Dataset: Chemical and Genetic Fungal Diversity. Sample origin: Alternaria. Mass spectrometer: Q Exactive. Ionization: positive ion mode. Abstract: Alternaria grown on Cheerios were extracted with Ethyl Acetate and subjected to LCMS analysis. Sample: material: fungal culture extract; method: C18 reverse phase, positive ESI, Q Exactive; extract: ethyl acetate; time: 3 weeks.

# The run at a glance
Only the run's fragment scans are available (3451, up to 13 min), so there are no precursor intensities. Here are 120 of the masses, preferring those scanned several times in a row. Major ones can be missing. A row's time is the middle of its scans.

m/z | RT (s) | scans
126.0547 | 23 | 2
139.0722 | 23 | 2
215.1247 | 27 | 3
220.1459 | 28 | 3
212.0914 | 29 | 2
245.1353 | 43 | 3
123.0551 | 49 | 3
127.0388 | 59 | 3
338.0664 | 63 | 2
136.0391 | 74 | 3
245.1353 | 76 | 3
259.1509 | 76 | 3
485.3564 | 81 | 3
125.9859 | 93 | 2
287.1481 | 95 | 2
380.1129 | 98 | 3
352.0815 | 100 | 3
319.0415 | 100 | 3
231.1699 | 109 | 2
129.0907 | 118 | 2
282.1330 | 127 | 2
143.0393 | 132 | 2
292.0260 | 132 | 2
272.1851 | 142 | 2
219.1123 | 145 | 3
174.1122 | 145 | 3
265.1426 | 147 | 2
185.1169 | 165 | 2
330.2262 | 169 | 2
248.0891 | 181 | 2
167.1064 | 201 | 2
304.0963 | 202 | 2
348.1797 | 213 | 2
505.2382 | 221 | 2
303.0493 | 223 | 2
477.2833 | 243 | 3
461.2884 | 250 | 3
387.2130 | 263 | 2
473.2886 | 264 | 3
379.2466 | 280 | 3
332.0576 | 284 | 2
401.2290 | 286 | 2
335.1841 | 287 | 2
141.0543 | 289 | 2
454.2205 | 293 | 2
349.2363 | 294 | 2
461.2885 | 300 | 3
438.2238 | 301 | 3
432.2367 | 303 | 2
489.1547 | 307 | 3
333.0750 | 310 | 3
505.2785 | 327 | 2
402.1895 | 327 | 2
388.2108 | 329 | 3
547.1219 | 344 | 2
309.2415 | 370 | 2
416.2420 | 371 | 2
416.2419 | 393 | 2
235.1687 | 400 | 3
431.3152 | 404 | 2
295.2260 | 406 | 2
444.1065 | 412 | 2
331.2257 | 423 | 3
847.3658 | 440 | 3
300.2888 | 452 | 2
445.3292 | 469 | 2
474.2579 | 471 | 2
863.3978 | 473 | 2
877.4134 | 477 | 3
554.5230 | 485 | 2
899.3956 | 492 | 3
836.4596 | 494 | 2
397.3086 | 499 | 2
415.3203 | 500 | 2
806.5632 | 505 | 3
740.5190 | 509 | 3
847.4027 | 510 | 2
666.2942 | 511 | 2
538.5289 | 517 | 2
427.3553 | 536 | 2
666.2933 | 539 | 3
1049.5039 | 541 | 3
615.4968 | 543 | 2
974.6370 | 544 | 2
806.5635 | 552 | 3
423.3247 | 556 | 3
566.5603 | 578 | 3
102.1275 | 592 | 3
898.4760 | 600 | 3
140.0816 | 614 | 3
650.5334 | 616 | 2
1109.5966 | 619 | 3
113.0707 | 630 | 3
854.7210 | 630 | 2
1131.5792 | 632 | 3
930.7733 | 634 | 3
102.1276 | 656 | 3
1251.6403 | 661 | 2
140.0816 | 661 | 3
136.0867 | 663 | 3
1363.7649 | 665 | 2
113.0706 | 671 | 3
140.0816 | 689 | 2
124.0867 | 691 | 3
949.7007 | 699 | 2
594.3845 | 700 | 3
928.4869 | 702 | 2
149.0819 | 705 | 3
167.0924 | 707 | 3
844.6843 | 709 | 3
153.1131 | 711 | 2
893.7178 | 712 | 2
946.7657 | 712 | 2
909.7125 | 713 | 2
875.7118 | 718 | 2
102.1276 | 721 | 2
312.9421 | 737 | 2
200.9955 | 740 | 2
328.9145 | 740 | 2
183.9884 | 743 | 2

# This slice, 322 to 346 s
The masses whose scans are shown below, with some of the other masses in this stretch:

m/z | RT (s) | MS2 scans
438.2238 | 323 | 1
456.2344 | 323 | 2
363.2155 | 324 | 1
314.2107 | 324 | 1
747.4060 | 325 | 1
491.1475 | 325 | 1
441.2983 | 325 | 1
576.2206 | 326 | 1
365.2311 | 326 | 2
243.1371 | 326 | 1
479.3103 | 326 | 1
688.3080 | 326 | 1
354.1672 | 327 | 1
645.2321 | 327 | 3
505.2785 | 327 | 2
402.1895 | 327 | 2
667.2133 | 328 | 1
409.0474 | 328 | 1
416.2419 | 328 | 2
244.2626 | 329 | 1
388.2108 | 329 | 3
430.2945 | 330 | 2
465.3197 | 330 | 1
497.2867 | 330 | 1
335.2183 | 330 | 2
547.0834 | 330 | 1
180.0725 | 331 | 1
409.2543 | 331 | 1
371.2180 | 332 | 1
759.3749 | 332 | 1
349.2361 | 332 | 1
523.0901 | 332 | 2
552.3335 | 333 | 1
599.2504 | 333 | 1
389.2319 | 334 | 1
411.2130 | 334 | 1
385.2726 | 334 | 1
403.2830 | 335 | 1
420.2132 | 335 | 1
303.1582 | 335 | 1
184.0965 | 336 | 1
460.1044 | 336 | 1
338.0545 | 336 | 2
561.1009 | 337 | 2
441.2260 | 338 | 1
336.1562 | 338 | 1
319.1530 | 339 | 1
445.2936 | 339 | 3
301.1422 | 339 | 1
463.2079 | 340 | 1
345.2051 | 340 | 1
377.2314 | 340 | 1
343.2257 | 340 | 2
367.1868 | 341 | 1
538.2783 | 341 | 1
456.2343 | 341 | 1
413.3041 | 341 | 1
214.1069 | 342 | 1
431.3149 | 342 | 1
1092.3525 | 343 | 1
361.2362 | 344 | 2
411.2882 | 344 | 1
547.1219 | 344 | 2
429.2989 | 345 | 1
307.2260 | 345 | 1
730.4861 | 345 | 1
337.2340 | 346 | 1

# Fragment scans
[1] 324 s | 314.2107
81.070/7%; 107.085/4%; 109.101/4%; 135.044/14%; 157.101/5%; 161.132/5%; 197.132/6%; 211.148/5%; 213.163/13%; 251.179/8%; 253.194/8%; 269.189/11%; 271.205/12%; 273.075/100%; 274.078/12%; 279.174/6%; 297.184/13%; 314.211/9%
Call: Ion formula probably C20H28NO2+. Much of the strong signal is not assigned to this ion.

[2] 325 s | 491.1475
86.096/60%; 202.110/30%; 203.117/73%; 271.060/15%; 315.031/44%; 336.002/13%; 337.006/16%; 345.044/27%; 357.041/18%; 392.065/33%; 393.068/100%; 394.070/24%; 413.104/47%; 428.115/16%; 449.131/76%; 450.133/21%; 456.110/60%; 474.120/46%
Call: Reads as metal adduct ion. Estimated probability 0.55.

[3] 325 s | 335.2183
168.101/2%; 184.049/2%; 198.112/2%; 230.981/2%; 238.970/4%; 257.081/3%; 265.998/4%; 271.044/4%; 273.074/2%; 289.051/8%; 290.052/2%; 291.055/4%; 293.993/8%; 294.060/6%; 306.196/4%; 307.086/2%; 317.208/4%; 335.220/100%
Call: C18H32NaO4+; most likely C18H32O4 as [M+Na]+. No structure assigned.

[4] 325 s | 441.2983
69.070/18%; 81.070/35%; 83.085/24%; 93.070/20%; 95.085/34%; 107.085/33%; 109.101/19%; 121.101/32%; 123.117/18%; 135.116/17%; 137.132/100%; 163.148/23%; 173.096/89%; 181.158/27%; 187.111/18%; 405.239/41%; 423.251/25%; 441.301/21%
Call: Ion formula probably C28H41O4+. Estimated probability 0.78.
Fragment ions:
m/z 69.070 C5H9+
m/z 81.070 C6H9+
m/z 83.085 C6H11+
m/z 93.070 C7H9+
m/z 95.085 C7H11+
m/z 107.085 C8H11+
m/z 109.101 C8H13+
m/z 123.117 C9H15+
m/z 135.116 C10H15+
m/z 137.132 C10H17+
m/z 163.148 C12H19+
m/z 173.096 C12H13O+
m/z 181.158 C12H21O+
m/z 187.111 C13H15O+
m/z 441.301 C28H41O4+ precursor

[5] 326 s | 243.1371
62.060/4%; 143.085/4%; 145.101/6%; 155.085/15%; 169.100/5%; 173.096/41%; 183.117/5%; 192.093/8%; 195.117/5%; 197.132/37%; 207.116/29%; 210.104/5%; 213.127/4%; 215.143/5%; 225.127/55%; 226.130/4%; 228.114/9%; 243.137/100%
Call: Composition C16H19O2+; not identified further. Estimated probability 1.00.
Fragment ions:
m/z 143.085 C11H11+
m/z 145.101 C11H13+ loss of C5H6O2
m/z 155.085 C12H11+ loss of C4H8O2
m/z 169.100 C13H13+ loss of C3H6O2
m/z 173.096 C12H13O+ loss of C4H6O
m/z 183.117 C14H15+ loss of C2H4O2
m/z 192.093 C15H12+•
m/z 195.117 C15H15+ loss of CH4O2
m/z 197.132 C15H17+ loss of CH2O2
m/z 207.116 C16H15+ loss of 2 H2O
m/z 210.104 C15H14O+•
m/z 213.127 C15H17O+ loss of CH2O
m/z 215.143 C15H19O+ loss of CO
m/z 225.127 C16H17O+ loss of H2O
m/z 228.114 C15H16O2+•
m/z 243.137 C16H19O2+ precursor

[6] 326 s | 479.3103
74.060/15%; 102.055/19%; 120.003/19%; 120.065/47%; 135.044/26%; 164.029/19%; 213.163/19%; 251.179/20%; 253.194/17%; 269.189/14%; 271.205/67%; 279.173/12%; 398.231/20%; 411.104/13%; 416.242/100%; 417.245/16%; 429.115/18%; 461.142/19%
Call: Ranked ion formulas (unconfirmed): C26H43N2O6+, score 0.17. By mass alone: 120.065 C4H10NO3+, 102.055 C4H8NO2+, 74.060 C3H8NO+.

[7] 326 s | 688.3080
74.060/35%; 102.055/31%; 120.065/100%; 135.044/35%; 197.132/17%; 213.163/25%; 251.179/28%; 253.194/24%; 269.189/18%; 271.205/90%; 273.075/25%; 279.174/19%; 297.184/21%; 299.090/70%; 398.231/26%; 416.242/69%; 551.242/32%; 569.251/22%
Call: Ranked ion formulas (unconfirmed): C32H51NO13P+, score 0.75; C39H46NO10+, score 0.15. Assuming C32H51NO13P+: fragments: 569.251 C28H42O10P+, 416.242 C24H34NO5+, 398.231 C24H32NO4+, 299.090 C17H15O5+, 297.184 C20H25O2+, 279.174 C20H23O+, 273.075 C15H13O5+, 271.205 C19H27O+, 269.189 C19H25O+, 253.194 C19H25+, 251.179 C19H23+, 213.163 C16H21+, 197.132 C15H17+, 135.044 C8H7O2+, 120.065 C4H10NO3+, 102.055 C4H8NO2+, 74.060 C3H8NO+.

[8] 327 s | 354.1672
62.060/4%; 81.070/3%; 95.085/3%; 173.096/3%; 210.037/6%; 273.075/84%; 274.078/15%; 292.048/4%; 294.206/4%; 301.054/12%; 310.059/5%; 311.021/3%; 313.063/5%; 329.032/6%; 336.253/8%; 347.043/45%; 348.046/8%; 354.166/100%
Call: Ion formula probably C19H25NNaO4+.

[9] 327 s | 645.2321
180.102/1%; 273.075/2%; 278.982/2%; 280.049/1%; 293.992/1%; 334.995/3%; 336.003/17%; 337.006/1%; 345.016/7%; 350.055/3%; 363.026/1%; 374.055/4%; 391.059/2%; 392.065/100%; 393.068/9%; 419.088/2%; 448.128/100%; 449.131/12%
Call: Ion formula probably C33H39O13+. The selected precursor is its M+2 isotope peak.

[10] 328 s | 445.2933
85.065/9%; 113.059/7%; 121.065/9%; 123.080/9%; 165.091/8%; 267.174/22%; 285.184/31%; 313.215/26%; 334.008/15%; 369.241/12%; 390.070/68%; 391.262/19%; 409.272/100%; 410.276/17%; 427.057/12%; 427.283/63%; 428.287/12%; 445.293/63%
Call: C27H41O5+; most likely C27H40O5 as [M+H]+. No structure assigned. Estimated probability 0.80.
Fragment ions:
m/z 85.065 C5H9O+
m/z 113.059 C6H9O2+
m/z 121.065 C8H9O+
m/z 123.080 C8H11O+
m/z 165.091 C10H13O2+
m/z 267.174 C19H23O+
m/z 285.184 C19H25O2+
m/z 313.215 C21H29O2+
m/z 369.241 C24H33O3+ loss of C3H8O2
m/z 391.262 C27H35O2+ loss of 3 H2O
m/z 409.272 C27H37O3+ loss of 2 H2O
m/z 427.283 C27H39O4+ loss of H2O
m/z 445.293 C27H41O5+ precursor

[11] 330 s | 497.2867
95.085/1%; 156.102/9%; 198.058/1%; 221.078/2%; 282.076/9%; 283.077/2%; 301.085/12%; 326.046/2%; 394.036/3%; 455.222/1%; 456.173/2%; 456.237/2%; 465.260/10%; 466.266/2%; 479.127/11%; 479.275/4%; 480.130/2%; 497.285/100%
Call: Ion formula probably C28H42NaO6+. A better scan would help confirm this.

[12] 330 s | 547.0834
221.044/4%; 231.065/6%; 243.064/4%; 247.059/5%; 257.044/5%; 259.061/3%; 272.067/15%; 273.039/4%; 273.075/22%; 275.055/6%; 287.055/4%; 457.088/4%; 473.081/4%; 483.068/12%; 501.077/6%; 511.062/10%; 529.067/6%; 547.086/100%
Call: C28H19O12+; most likely C28H18O12 as [M+H]+. No structure assigned.

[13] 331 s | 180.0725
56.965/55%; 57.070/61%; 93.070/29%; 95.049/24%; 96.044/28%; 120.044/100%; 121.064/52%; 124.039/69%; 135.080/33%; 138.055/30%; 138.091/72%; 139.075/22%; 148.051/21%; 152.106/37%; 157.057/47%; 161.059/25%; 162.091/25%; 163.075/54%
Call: By mass alone: 96.044 C5H6NO+, 57.070 C4H9+.

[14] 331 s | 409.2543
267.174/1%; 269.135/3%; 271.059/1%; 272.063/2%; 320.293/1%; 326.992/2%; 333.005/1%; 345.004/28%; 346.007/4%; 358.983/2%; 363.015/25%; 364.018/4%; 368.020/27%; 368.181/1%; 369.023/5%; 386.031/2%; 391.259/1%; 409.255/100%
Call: Ion formula probably C21H38NaO6+. A better scan would help confirm this.

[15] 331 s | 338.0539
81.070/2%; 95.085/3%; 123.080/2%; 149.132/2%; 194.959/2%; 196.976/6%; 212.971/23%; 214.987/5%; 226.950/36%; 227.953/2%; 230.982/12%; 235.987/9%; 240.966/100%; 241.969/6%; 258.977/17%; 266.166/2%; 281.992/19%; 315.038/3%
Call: Reads as inorganic or metal-containing ion. Estimated probability 0.80.

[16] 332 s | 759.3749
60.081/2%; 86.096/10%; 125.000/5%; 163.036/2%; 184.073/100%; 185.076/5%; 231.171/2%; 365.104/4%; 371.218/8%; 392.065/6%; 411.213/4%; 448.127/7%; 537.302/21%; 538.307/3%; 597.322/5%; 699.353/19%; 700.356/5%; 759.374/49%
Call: Losses from the precursor: C2H4O2 to 699.353. By mass alone: 86.096 C5H12N+.

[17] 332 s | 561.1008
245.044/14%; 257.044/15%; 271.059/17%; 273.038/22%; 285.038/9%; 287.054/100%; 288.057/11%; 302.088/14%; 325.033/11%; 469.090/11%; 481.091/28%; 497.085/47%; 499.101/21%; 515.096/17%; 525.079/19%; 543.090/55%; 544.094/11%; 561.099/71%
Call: C29H21O12+; most likely C29H20O12 as [M+H]+. No structure assigned. Estimated probability 0.96.
Fragment ions:
m/z 245.044 C13H9O5+
m/z 257.044 C14H9O5+
m/z 271.059 C15H11O5+
m/z 273.038 C14H9O6+
m/z 285.038 C15H9O6+
m/z 287.054 C15H11O6+
m/z 325.033 C17H9O7+
m/z 469.090 C27H17O8+ loss of C2H4O4
m/z 481.091 C28H17O8+ loss of CH4O4
m/z 497.085 C28H17O9+ loss of CH2O2 + H2O
m/z 499.101 C28H19O9+ loss of CH2O3
m/z 515.096 C28H19O10+ loss of CH2O2
m/z 525.079 C29H17O10+ loss of 2 H2O
m/z 543.090 C29H19O11+ loss of H2O
m/z 561.099 C29H21O12+ precursor

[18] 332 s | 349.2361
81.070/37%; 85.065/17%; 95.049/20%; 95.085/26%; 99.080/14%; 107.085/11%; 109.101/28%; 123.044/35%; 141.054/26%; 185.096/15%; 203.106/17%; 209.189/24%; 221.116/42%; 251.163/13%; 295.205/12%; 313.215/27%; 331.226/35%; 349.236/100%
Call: Composition C21H33O4+; not identified further. Estimated probability 1.00.
Fragment ions:
m/z 81.070 C6H9+
m/z 85.065 C5H9O+
m/z 95.049 C6H7O+
m/z 95.085 C7H11+
m/z 99.080 C6H11O+
m/z 107.085 C8H11+
m/z 109.101 C8H13+
m/z 123.044 C7H7O2+
m/z 141.054 C7H9O3+
m/z 185.096 C13H13O+
m/z 203.106 C13H15O2+
m/z 209.189 C14H25O+
m/z 221.116 C13H17O3+
m/z 251.163 C15H23O3+ loss of C6H10O
m/z 295.205 C21H27O+ loss of 3 H2O
m/z 313.215 C21H29O2+ loss of 2 H2O
m/z 331.226 C21H31O3+ loss of H2O
m/z 349.236 C21H33O4+ precursor

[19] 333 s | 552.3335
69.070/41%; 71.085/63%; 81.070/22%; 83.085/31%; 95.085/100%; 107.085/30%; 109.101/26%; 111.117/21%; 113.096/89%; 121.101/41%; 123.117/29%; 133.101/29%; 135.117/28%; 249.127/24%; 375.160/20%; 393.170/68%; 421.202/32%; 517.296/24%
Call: Losses from the precursor: H2O + NH3 to 517.296. By mass alone: 135.117 C10H15+, 133.101 C10H13+, 123.117 C9H15+, 113.096 C7H13O+, 111.117 C8H15+, 109.101 C8H13+, 107.085 C8H11+, 95.085 C7H11+, 83.085 C6H11+, 81.070 C6H9+, 71.085 C5H11+, 69.070 C5H9+.

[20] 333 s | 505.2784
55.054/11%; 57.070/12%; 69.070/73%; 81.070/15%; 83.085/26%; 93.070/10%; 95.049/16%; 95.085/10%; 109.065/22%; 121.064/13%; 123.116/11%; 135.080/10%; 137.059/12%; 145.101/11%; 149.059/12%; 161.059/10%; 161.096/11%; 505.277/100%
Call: Ion formula probably C28H41O8+. Estimated probability 0.63.
Fragment ions:
m/z 55.054 C4H7+
m/z 57.070 C4H9+
m/z 69.070 C5H9+
m/z 81.070 C6H9+
m/z 83.085 C6H11+
m/z 93.070 C7H9+
m/z 95.049 C6H7O+
m/z 95.085 C7H11+
m/z 109.065 C7H9O+
m/z 121.064 C8H9O+
m/z 123.116 C9H15+
m/z 135.080 C9H11O+
m/z 137.059 C8H9O2+
m/z 145.101 C11H13+
m/z 149.059 C9H9O2+
m/z 161.059 C10H9O2+
m/z 161.096 C11H13O+
m/z 505.277 C28H41O8+ precursor

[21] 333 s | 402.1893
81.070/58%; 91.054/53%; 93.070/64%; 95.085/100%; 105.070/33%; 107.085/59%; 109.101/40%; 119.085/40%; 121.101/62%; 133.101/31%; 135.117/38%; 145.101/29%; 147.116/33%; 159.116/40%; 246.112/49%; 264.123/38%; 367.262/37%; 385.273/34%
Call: C22H28NO6+; most likely C22H27NO6 as [M+H]+. No structure assigned. A better scan would help confirm this. Estimated probability 0.79.
Fragment ions:
m/z 81.070 C6H9+
m/z 91.054 C7H7+
m/z 93.070 C7H9+
m/z 95.085 C7H11+
m/z 105.070 C8H9+
m/z 107.085 C8H11+
m/z 109.101 C8H13+
m/z 119.085 C9H11+
m/z 133.101 C10H13+
m/z 135.117 C10H15+
m/z 145.101 C11H13+
m/z 147.116 C11H15+
m/z 159.116 C12H15+
m/z 246.112 C14H16NO3+
m/z 264.123 C14H18NO4+
Chance of each structure for C22H27NO6 [M+H]+:
Lucilactaene, CC=C(C=C(C)C=CC=CC=C(C)C(=O)C1C(O)=NC2(O)CCOC12)C(=O)OC (0.21)
CC=C(C=C(C)C=CC=CC=C(C)C(=O)C12OC1C(CCO)NC2=O)C(=O)OC (0.07)
other (0.72)

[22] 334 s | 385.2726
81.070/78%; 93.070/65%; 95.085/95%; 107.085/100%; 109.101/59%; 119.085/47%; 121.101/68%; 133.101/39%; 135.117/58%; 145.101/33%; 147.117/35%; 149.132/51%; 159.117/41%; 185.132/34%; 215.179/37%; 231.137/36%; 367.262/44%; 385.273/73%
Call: Composition C25H37O3+; not identified further. Estimated probability 1.00.
Fragment ions:
m/z 81.070 C6H9+
m/z 93.070 C7H9+
m/z 95.085 C7H11+
m/z 107.085 C8H11+
m/z 109.101 C8H13+
m/z 119.085 C9H11+
m/z 133.101 C10H13+
m/z 135.117 C10H15+
m/z 145.101 C11H13+
m/z 147.117 C11H15+
m/z 149.132 C11H17+
m/z 159.117 C12H15+
m/z 185.132 C14H17+
m/z 215.179 C16H23+
m/z 231.137 C15H19O2+
m/z 367.262 C25H35O2+ loss of H2O
m/z 385.273 C25H37O3+ precursor

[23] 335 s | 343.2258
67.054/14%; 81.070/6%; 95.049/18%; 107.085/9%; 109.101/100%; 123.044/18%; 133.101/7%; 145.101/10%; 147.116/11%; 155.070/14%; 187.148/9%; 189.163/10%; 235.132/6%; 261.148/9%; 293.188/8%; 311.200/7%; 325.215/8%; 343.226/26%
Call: Composition C22H31O3+; not identified further. Estimated probability 1.00.
Fragment ions:
m/z 67.054 C5H7+
m/z 81.070 C6H9+
m/z 95.049 C6H7O+
m/z 107.085 C8H11+
m/z 109.101 C8H13+
m/z 123.044 C7H7O2+
m/z 133.101 C10H13+
m/z 145.101 C11H13+
m/z 147.116 C11H15+
m/z 155.070 C8H11O3+
m/z 187.148 C14H19+
m/z 189.163 C14H21+
m/z 235.132 C14H19O3+
m/z 261.148 C16H21O3+ loss of C6H10
m/z 293.188 C21H25O+
m/z 311.200 C21H27O2+ loss of CH4O
m/z 325.215 C22H29O2+ loss of H2O
m/z 343.226 C22H31O3+ precursor

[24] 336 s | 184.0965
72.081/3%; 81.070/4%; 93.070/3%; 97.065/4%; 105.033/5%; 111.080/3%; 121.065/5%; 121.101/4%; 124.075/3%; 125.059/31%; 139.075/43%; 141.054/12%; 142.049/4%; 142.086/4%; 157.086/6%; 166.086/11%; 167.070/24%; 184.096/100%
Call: C9H14NO3+; most likely C9H13NO3 as [M+H]+. No structure assigned. Estimated probability 0.91.
Fragment ions:
m/z 72.081 C4H10N+
m/z 81.070 C6H9+
m/z 93.070 C7H9+ loss of C2H5NO3
m/z 97.065 C6H9O+ loss of C3H5NO2
m/z 105.033 C7H5O+
m/z 111.080 C7H11O+ loss of C2H3NO2
m/z 121.065 C8H9O+ loss of CH5NO2
m/z 124.075 C7H10NO+ loss of C2H4O2
m/z 125.059 C7H9O2+ loss of C2H5NO
m/z 139.075 C8H11O2+ loss of CH3NO
m/z 141.054 C7H9O3+ loss of C2H5N
m/z 142.049 C6H8NO3+ loss of C3H6
m/z 142.086 C7H12NO2+ loss of C2H2O
m/z 157.086 C8H13O3+ loss of HCN
m/z 166.086 C9H12NO2+ loss of H2O
m/z 167.070 C9H11O3+ loss of NH3
m/z 184.096 C9H14NO3+ precursor
Chance of each structure for C9H13NO3 [M+H]+:
3-Aipta, CC(=O)C1=C(O)C(C(C)C)NC1=O (0.15)
other (0.85)

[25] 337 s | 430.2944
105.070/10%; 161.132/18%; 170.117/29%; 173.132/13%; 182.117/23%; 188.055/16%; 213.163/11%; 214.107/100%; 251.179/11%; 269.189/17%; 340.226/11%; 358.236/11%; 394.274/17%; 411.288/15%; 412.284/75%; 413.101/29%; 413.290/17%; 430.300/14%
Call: Level 3: C26H39NO4 | [M+H]+ | CCC(C)c1c(O)c(C(=O)C2C3C(C)CC(C)CC3C=CC2C2(C)OC2C)c(O)n1C or isomer.
Fragment ions:
m/z 105.070 C8H9+
m/z 161.132 C12H17+
m/z 170.117 C9H16NO2+
m/z 182.117 C10H16NO2+
m/z 213.163 C16H21+
m/z 214.107 C10H16NO4+
m/z 340.226 C22H30NO2+ loss of C4H10O2
m/z 358.236 C22H32NO3+ loss of C4H8O
m/z 394.274 C26H36NO2+ loss of 2 H2O
m/z 412.284 C26H38NO3+ loss of H2O

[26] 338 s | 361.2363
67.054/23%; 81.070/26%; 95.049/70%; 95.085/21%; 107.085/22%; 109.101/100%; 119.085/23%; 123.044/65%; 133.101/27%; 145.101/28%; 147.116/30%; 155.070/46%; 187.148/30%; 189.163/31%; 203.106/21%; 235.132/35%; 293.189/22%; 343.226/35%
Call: Composition C22H33O4+; not identified further. Estimated probability 1.00. Class: Prenol lipids.
Fragment ions:
m/z 67.054 C5H7+
m/z 81.070 C6H9+
m/z 95.049 C6H7O+
m/z 95.085 C7H11+
m/z 107.085 C8H11+
m/z 109.101 C8H13+
m/z 119.085 C9H11+
m/z 123.044 C7H7O2+
m/z 133.101 C10H13+
m/z 145.101 C11H13+
m/z 147.116 C11H15+
m/z 155.070 C8H11O3+
m/z 187.148 C14H19+
m/z 189.163 C14H21+
m/z 203.106 C13H15O2+
m/z 235.132 C14H19O3+
m/z 293.189 C21H25O+
m/z 343.226 C22H31O3+ loss of H2O

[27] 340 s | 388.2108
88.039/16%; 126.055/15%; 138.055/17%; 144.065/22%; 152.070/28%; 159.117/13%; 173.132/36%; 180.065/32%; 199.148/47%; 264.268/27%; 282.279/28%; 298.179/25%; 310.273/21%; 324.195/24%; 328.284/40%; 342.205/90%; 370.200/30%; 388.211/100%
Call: C22H30NO5+; most likely C22H29NO5 as [M+H]+. No structure assigned. Estimated probability 0.92.
Fragment ions:
m/z 88.039 C3H6NO2+
m/z 126.055 C6H8NO2+
m/z 138.055 C7H8NO2+
m/z 144.065 C6H10NO3+
m/z 152.070 C8H10NO2+
m/z 159.117 C12H15+
m/z 173.132 C13H17+
m/z 180.065 C9H10NO3+
m/z 199.148 C15H19+
m/z 298.179 C19H24NO2+ loss of C3H6O3
m/z 324.195 C21H26NO2+ loss of CH2O2 + H2O
m/z 342.205 C21H28NO3+ loss of CH2O2
m/z 370.200 C22H28NO4+ loss of H2O
m/z 388.211 C22H30NO5+ precursor

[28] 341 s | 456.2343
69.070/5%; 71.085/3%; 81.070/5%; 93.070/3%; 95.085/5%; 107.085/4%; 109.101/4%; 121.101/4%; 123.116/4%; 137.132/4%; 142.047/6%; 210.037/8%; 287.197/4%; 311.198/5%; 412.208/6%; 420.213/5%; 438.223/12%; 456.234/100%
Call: C24H35NNaO6+; most likely C24H35NO6 as [M+Na]+. No structure assigned. Estimated probability 0.98.
Fragment ions:
m/z 69.070 C5H9+
m/z 71.085 C5H11+
m/z 81.070 C6H9+
m/z 93.070 C7H9+
m/z 95.085 C7H11+
m/z 107.085 C8H11+
m/z 109.101 C8H13+
m/z 123.116 C9H15+
m/z 137.132 C10H17+
m/z 142.047 C4H9NNaO3+
m/z 210.037 C7H9NNaO5+
m/z 287.197 C17H28NaO2+
m/z 311.198 C19H28NaO2+
m/z 412.208 C22H31NNaO5+ loss of C2H4O
m/z 438.223 C24H33NNaO5+ loss of H2O
m/z 456.234 C24H35NNaO6+ precursor

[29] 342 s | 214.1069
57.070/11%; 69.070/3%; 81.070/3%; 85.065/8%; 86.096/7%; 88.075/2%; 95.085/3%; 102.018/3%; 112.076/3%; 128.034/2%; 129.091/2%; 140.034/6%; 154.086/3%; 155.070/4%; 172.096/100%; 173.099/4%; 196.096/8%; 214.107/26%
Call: Composition C10H16NO4+; not identified further. Estimated probability 1.00.
Fragment ions:
m/z 57.070 C4H9+
m/z 85.065 C5H9O+
m/z 86.096 C5H12N+
m/z 140.034 C6H6NO3+ loss of C4H10O
m/z 172.096 C8H14NO3+ loss of C2H2O
m/z 196.096 C10H14NO3+ loss of H2O
m/z 214.107 C10H16NO4+ precursor

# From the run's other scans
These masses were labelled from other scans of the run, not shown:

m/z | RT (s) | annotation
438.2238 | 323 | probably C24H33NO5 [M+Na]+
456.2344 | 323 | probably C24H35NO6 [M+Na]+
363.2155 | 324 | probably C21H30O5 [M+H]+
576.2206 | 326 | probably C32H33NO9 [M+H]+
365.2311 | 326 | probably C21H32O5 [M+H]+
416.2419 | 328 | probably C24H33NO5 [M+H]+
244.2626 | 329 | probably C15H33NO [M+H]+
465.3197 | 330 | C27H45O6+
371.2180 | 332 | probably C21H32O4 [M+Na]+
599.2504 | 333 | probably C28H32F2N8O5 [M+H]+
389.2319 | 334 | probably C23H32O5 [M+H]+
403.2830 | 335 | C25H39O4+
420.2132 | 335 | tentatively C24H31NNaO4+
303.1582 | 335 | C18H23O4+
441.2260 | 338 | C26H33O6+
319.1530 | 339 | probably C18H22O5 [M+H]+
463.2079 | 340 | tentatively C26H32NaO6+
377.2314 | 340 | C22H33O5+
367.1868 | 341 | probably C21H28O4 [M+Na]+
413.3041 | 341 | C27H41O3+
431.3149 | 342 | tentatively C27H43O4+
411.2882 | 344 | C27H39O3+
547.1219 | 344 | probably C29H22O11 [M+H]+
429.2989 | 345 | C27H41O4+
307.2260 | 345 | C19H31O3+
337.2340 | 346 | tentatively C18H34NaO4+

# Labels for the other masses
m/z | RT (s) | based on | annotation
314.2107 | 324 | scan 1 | tentatively C20H28NO2+ (the spectrum may be mixed)
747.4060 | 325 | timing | probably [2M+Na]+ of the molecule that gives 363.2155 (C21H30O5)
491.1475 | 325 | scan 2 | probably a metal adduct ion
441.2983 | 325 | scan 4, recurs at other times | tentatively C28H41O4+ (perhaps background, or a peak's tail)
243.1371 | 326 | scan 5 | C16H19O2+
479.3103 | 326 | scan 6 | unknown
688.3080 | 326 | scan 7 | unknown
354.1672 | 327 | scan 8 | tentatively C19H25NNaO4+
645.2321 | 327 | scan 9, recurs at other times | perhaps an isotope peak of C33H39O13+ (perhaps background, or a peak's tail)
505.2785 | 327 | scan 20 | tentatively C28H41O8+
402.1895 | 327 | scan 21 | probably C22H27NO6 [M+H]+
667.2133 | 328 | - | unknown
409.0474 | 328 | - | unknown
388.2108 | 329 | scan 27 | probably C22H29NO5 [M+H]+
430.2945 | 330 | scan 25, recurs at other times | tentatively CCC(C)c1c(O)c(C(=O)C2C3C(C)CC(C)CC3C=CC2C2(C)OC2C)c(O)n1C or an isomer, C26H39NO4 [M+H]+ (perhaps background, or a peak's tail)
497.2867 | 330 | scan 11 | tentatively C28H42NaO6+
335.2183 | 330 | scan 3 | probably C18H32O4 [M+Na]+
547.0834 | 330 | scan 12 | probably C28H18O12 [M+H]+
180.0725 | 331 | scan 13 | unknown
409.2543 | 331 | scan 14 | tentatively C21H38NaO6+
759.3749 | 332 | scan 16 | unknown
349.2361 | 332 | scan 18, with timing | probably [M+H]+ of the molecule that gives 371.2180 (C21H32O4)
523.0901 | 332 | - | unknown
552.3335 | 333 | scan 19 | unknown
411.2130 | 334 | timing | probably [M+Na]+ of the molecule that gives 389.2319 (C23H32O5)
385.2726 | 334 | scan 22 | C25H37O3+
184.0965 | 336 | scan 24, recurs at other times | probably C9H13NO3 [M+H]+ (perhaps background, or a peak's tail)
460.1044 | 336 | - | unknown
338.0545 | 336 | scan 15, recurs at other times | probably an inorganic or metal-containing ion (perhaps background, or a peak's tail)
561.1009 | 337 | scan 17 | probably C29H20O12 [M+H]+
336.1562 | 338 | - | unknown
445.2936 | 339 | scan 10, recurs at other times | probably C27H40O5 [M+H]+ (perhaps background, or a peak's tail)
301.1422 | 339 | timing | probably [M+H-H2O]+ of the molecule that gives 319.1530 (C18H22O5)
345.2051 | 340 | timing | probably [M+H]+ of the molecule that gives 367.1868 (C21H28O4)
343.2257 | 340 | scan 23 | C22H31O3+
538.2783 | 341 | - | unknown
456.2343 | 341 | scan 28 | probably C24H35NO6 [M+Na]+
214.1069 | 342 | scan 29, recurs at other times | C10H16NO4+ (perhaps background, or a peak's tail)
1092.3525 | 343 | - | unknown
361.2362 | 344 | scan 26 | C22H33O4+
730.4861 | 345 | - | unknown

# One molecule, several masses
- At 324 s, 2 masses probably come from one molecule, C21H30O5: 363.2155 [M+H]+ and 747.4060 [2M+Na]+.
- At 332 s, 2 masses probably come from one molecule, C21H32O4: 371.2180 [M+Na]+ and 349.2361 [M+H]+.
- At 334 s, 2 masses probably come from one molecule, C23H32O5: 389.2319 [M+H]+ and 411.2130 [M+Na]+.
- At 339 s, 2 masses probably come from one molecule, C18H22O5: 319.1530 [M+H]+ and 301.1422 [M+H-H2O]+.
- At 341 s, 2 masses probably come from one molecule, C21H28O4: 367.1868 [M+Na]+ and 345.2051 [M+H]+.